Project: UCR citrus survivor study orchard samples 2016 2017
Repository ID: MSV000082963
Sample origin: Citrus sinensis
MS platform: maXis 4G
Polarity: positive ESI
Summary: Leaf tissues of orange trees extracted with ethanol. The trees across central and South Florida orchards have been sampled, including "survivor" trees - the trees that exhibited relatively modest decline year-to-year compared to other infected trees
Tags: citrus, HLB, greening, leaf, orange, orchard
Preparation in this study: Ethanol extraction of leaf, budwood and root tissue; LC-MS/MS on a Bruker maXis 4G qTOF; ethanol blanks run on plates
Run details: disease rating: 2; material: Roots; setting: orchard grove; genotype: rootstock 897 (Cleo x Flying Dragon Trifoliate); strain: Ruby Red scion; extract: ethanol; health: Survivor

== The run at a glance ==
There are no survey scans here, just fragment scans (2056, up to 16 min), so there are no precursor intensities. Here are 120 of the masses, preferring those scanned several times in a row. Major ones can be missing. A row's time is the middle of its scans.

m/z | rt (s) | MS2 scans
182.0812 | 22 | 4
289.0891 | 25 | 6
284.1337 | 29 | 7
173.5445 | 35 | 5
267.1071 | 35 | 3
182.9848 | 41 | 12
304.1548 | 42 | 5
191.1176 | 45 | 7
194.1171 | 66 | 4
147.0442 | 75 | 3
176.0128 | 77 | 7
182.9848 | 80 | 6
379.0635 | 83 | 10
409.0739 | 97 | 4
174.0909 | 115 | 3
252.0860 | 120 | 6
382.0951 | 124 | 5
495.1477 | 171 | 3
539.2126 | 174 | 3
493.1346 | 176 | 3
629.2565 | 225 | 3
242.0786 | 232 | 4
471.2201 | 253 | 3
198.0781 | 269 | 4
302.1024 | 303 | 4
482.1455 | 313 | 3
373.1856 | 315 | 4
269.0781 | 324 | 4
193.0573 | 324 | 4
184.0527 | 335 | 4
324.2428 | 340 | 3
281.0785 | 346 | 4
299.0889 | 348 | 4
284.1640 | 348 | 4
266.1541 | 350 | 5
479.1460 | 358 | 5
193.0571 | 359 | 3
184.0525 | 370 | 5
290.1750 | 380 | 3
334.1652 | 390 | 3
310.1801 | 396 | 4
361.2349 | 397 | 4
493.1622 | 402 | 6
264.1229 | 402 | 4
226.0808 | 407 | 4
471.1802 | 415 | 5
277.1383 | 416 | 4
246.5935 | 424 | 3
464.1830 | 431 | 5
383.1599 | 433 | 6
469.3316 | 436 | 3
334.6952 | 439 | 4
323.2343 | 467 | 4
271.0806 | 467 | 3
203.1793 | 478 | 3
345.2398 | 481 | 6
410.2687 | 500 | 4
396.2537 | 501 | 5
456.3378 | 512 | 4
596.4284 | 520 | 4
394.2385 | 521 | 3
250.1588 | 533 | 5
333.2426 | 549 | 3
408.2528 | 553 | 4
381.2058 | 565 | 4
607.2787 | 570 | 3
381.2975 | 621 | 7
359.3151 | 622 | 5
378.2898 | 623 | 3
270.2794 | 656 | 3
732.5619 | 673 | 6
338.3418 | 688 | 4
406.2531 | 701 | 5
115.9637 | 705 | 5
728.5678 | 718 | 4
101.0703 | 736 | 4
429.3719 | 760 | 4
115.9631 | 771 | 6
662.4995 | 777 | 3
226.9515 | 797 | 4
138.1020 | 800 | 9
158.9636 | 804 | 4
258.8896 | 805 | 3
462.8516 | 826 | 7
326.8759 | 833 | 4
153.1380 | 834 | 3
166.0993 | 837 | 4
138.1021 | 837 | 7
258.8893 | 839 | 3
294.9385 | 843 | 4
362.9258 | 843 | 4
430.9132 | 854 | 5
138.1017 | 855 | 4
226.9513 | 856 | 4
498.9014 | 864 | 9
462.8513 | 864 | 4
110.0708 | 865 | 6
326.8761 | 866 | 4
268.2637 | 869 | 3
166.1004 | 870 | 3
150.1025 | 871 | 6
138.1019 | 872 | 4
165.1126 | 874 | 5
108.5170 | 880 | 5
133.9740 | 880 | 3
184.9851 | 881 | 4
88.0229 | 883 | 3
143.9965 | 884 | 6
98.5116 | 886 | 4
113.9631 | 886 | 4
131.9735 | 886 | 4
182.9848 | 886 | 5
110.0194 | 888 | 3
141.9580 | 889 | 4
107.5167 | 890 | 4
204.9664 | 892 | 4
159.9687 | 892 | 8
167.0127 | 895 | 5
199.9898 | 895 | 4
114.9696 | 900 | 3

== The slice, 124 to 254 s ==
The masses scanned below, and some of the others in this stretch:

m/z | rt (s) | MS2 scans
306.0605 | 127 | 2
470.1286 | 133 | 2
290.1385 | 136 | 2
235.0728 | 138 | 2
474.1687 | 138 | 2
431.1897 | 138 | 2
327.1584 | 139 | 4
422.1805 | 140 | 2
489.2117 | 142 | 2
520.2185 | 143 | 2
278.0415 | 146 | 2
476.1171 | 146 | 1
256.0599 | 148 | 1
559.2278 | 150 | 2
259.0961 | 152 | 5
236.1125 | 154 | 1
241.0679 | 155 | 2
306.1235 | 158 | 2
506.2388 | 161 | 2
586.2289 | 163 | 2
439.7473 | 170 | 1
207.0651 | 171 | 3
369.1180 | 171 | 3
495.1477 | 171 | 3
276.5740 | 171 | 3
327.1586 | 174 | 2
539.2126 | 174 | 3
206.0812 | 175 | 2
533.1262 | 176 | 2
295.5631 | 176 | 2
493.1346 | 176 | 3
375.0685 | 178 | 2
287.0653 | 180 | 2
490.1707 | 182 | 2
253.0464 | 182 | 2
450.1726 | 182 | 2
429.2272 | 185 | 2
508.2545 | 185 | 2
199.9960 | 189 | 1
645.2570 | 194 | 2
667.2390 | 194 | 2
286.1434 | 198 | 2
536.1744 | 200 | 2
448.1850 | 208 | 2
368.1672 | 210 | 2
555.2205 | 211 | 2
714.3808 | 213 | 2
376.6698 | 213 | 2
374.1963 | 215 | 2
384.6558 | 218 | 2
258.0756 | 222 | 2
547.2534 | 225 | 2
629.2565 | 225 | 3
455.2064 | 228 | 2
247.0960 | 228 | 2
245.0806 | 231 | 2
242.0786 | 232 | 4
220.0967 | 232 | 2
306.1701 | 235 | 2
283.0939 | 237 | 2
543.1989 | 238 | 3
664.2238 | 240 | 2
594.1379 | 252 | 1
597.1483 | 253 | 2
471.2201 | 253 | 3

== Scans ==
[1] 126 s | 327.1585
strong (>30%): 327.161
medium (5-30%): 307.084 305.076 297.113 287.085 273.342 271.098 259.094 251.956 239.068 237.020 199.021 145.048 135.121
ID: Mass differences fit C5H8 to 259.094. Fragment formulas: 297.113 C18H17O4+, 271.098 C16H15O4+, 239.068 C15H11O3+. Ion formula probably C20H23O4+.

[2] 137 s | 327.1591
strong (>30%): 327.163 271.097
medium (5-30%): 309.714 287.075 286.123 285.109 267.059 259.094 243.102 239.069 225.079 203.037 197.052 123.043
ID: Mass differences fit C4H8 to 271.097, C5H8 to 259.094. Candidate ion formulas, none certain: C20H23O4+ 0.57. The first would be C20H22O4 as [M+H]+. Under C20H23O4+: fragment formulas: 285.109 C17H17O4+, 271.097 C16H15O4+, 239.069 C15H11O3+.

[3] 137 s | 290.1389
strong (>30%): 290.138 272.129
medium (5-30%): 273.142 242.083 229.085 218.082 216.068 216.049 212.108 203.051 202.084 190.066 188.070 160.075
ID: Mass differences fit H2O to 272.129. Ion C16H20NO4+, likely [M+H]+ of C16H19NO4; structure open. Estimated probability 0.80.
Possible structures for C16H19NO4 [M+H]+ (probability):
- COc1cccc2c(=O)c3c(n(C)c12)OC(C)(C)C(O)C3 (0.07)
- Balfourodine, COc1cccc2c(=O)c3c(n(C)c12)OC(C(C)(C)O)C3 (0.06)
- COc1c2c(nc3c(OC)cccc13)OC(C(C)(C)O)C2 (0.04)
- none of these (0.83)

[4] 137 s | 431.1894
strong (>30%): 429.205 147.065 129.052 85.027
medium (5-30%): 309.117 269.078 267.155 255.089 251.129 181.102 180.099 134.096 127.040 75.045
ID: Ion formula probably C20H31O10+. A better scan would help confirm this. Estimated probability 0.79.

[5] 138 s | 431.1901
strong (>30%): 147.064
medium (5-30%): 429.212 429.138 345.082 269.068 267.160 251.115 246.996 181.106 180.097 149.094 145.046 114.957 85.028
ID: Ion formula probably C20H31O10+. A better scan would help confirm this. Estimated probability 0.81.

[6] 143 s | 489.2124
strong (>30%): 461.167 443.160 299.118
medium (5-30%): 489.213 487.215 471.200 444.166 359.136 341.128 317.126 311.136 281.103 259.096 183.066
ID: Mass differences fit H2O to 471.200. Ion formula probably C26H33O9+. A better scan would help confirm this. Much of the strong signal is not assigned to this ion.

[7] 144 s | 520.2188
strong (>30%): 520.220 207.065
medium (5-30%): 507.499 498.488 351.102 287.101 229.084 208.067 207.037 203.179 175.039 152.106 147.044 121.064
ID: Ion C26H34NO10+, likely [M+H]+ of C26H33NO10; structure open. Estimated probability 0.92. Class: Cinnamic acids and derivatives. A better scan would help confirm this.
Possible structures for C26H33NO10 [M+H]+ (probability):
- CNCCc1ccc(OC2OC(COC(=O)C=Cc3cc(OC)c(O)c(OC)c3)C(O)C(O)C2O)cc1 (in silico) (0.19)
- none of these (0.81)

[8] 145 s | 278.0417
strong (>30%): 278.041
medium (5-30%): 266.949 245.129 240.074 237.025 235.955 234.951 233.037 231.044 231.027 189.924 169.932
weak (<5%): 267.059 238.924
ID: Ion formula probably C9H10ClN5NaO2+. A better scan would help confirm this.

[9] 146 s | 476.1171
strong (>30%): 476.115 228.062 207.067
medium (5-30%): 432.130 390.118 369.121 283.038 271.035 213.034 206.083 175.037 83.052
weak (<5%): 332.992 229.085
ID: Mass differences fit C3H2O3 to 390.118.

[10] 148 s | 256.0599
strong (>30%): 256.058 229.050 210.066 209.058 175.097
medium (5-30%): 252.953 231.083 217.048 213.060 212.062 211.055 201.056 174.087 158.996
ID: Mass differences fit HCN to 229.050. Peaks explained: 217.048 C7H10ClN4O2+, 175.097 C9H11N4+, 158.996 C5H4ClN2O2+. Ion formula probably C9H11ClN5O2+.

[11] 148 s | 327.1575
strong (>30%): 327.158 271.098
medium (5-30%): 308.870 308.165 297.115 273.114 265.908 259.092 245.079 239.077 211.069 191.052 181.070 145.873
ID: Composition C20H23O4+; not identified further. A better scan would help confirm this.

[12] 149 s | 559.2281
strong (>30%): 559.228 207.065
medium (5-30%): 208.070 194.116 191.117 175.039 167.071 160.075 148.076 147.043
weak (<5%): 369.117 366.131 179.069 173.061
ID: Fragments: 207.065 C11H11O4+, 194.116 C11H16NO2+, 191.117 C11H15N2O+, 175.039 C10H7O3+, 160.075 C10H10NO+, 148.076 C9H10NO+. Ion C28H35N2O10+, likely [M+H]+ of C28H34N2O10; structure open. Estimated probability 0.78.
Possible structures for C28H34N2O10 [M+H]+ (probability):
- CNCCc1c[nH]c2ccc(OC3OC(COC(=O)C=Cc4cc(OC)c(O)c(OC)c4)C(O)C(O)C3O)cc12 (in silico) (0.16)
- none of these (0.84)

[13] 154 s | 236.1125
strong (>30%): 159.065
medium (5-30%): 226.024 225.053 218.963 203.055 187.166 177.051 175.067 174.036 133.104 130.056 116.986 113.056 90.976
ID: Tentatively triacetin, CC(=O)OCC(COC(C)=O)OC(C)=O or a related isomer (C9H14O6, [M+NH4]+). A better scan would help confirm this. Estimated probability 0.61.
Possible structures for C9H14O6 [M+NH4]+ (probability):
- triacetin, CC(=O)OCC(COC(C)=O)OC(C)=O (0.48)
- 1,1-diacetyloxypropan-2-yl acetate, CC(=O)OC(C)C(OC(C)=O)OC(C)=O (0.05)
- [2-acetyloxy-2-(2-oxopropoxy)ethyl] acetate, CC(=O)COC(COC(C)=O)OC(C)=O (0.03)
- none of these (0.44)

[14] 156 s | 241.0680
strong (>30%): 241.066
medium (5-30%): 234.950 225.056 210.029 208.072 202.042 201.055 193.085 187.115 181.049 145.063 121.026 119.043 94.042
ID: Appears at about the same time as scan 13, and the two masses fit one molecule, C9H14O6, as [M+NH4]+ there and [M+Na]+ here. That would make the ion C9H14NaO6+.

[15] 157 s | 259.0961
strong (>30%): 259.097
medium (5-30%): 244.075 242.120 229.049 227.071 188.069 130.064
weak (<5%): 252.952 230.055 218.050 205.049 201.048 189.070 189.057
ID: Mass differences fit CH4O to 227.071. Ion C15H15O4+, likely [M+H]+ of C15H14O4; structure open.

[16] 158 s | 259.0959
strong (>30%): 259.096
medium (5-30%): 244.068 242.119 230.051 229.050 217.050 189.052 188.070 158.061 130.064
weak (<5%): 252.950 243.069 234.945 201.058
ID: Mass differences fit C3H6 to 217.050. Composition C15H15O4+; not identified further. A better scan would help confirm this.

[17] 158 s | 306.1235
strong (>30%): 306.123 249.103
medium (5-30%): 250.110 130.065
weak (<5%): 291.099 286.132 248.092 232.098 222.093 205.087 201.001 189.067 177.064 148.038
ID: Ion C18H16N3O2+, likely [M+H]+ of C18H15N3O2; structure open. Estimated probability 0.83.

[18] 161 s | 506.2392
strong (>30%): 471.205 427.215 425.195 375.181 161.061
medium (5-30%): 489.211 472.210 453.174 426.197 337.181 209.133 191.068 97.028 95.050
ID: Mass differences fit NH3 to 489.211. Assigned product ions: 489.211 C26H33O9+, 425.195 C25H29O6+, 375.181 C21H27O6+, 191.068 C11H11O3+, 97.028 C5H5O2+, 95.050 C6H7O+. Composition C26H36NO9+; not identified further. Estimated probability 1.00.

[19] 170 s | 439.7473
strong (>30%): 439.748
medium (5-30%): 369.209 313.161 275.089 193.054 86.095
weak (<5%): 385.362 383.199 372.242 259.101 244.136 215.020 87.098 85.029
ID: Fragments with one fitting formula: 86.095 C5H12N+, 85.029 C4H5O2+. Commonly read as 86.095 (leucine or isoleucine immonium), though other structures fit.

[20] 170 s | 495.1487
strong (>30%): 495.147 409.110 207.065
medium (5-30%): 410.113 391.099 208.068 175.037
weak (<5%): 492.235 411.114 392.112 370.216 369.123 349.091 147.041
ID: [M+Na]+ of C21H28O12; probably COc1cc(C=CC(=O)OCC2OC(OC(C)(C)C(=O)O)C(O)C(O)C2O)cc(OC)c1O or a near isomer. Estimated probability 0.71. Class: Cinnamic acids and derivatives.

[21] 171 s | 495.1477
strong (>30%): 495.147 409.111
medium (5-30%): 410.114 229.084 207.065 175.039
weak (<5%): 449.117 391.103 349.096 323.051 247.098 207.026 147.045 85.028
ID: [M+Na]+ of C21H28O12; probably COc1cc(C=CC(=O)OCC2OC(OC(C)(C)C(=O)O)C(O)C(O)C2O)cc(OC)c1O or a near isomer. Estimated probability 0.71. Class: Cinnamic acids and derivatives.

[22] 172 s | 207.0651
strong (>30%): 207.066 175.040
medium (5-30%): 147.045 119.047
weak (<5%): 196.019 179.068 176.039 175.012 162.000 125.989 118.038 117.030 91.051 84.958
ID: Ion C11H11O4+, likely [M+H]+ of C11H10O4; structure open. A better scan would help confirm this. Estimated probability 0.76.

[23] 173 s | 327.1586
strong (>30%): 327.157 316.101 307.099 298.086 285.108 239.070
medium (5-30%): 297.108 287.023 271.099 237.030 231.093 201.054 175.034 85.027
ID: Peaks explained: 239.070 C15H11O3+, 85.027 C4H5O2+. Ion formula probably C20H23O4+. Much of the strong signal is not assigned to this ion.

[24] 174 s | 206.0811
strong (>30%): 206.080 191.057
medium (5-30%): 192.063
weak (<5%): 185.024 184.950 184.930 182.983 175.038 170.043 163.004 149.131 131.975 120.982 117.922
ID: Ion formula probably C11H12NO3+. This spectrum alone may not be enough to confirm it. Estimated probability 0.72.

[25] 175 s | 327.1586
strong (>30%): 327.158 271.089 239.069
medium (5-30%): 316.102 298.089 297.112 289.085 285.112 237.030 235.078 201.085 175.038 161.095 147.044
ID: Mass differences fit C3H6 to 285.112. Assigned product ions: 297.112 C18H17O4+, 239.069 C15H11O3+. Composition C20H23O4+; not identified further.

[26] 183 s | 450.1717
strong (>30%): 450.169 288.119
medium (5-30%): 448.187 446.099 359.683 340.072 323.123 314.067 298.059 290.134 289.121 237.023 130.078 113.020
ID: Mass differences fit C6H10O5 to 288.119. Ion C20H29NNaO9+, likely [M+Na]+ of C20H29NO9; structure open. A better scan would help confirm this. Estimated probability 0.89.

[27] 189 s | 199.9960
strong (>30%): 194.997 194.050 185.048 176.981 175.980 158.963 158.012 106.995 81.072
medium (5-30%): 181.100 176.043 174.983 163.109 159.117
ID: Unassigned.

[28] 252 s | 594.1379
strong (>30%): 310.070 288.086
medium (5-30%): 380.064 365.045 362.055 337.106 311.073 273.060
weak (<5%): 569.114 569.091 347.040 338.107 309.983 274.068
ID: Candidate ion formulas, none certain: C33H24NO10+ 0.14.

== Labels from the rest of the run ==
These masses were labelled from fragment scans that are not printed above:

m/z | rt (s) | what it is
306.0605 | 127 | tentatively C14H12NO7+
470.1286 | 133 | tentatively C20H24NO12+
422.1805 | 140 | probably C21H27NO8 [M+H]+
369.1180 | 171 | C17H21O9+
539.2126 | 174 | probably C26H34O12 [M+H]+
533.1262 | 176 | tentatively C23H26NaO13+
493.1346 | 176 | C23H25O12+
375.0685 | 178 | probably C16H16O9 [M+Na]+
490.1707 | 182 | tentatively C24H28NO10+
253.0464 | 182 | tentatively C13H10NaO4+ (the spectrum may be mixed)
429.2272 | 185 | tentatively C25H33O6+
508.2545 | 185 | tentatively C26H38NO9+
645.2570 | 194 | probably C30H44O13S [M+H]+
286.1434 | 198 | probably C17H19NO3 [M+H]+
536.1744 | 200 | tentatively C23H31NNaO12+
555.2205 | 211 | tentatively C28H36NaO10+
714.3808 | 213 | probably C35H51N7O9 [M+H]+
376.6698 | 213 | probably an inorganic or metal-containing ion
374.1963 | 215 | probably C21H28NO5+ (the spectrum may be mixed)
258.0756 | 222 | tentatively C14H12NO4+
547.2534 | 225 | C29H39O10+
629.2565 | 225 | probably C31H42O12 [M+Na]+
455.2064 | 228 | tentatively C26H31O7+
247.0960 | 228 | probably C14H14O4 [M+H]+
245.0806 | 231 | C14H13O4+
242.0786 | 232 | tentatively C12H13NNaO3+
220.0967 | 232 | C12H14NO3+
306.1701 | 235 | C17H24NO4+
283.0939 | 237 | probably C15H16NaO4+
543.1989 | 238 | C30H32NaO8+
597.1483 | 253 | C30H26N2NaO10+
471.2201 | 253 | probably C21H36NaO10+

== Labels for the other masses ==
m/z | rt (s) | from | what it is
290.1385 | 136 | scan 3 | probably C16H19NO4 [M+H]+
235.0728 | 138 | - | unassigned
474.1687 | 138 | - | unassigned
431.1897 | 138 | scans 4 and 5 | tentatively C20H31O10+
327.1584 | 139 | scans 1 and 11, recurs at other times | tentatively C20H23O4+ (perhaps background, or a peak's tail)
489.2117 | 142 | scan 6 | tentatively C26H33O9+ (the spectrum may be mixed)
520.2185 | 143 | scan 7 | probably C26H33NO10 [M+H]+
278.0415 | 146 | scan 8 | tentatively C9H10ClN5NaO2+
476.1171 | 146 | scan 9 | unassigned
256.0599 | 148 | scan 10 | tentatively C9H11ClN5O2+
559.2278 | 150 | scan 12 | probably C28H34N2O10 [M+H]+
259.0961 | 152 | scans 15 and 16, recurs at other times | probably C15H14O4 [M+H]+ (perhaps background, or a peak's tail)
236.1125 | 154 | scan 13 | tentatively triacetin or an isomer, C9H14O6 [M+NH4]+
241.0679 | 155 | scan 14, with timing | probably [M+Na]+ of the molecule that gives 236.1125 (tentatively triacetin or an isomer)
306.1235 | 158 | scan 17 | probably C18H15N3O2 [M+H]+
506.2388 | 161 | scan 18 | C26H36NO9+
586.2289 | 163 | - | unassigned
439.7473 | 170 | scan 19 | unassigned
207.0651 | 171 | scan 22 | probably C11H10O4 [M+H]+
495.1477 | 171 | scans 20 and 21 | likely COc1cc(C=CC(=O)OCC2OC(OC(C)(C)C(=O)O)C(O)C(O)C2O)cc(OC)c1O or an isomer, C21H28O12 [M+Na]+
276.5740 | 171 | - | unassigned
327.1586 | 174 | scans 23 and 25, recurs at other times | tentatively C20H23O4+ (the spectrum may be mixed) (perhaps background, or a peak's tail)
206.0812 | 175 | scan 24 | tentatively C11H12NO3+
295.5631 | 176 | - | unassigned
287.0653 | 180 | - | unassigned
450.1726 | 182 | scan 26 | probably C20H29NO9 [M+Na]+
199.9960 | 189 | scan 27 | unassigned
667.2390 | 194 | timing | probably [M+Na]+ of the molecule that gives 645.2570 (C30H44O13S)
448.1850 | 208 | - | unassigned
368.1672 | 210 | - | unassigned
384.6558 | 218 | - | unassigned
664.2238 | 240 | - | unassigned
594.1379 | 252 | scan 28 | unassigned

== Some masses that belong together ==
- At 154 s, 2 masses probably come from one molecule, tentatively triacetin or an isomer (C9H14O6): 236.1125 [M+NH4]+ and 241.0679 [M+Na]+.
- At 194 s, 2 masses probably come from one molecule, C30H44O13S: 645.2570 [M+H]+ and 667.2390 [M+Na]+.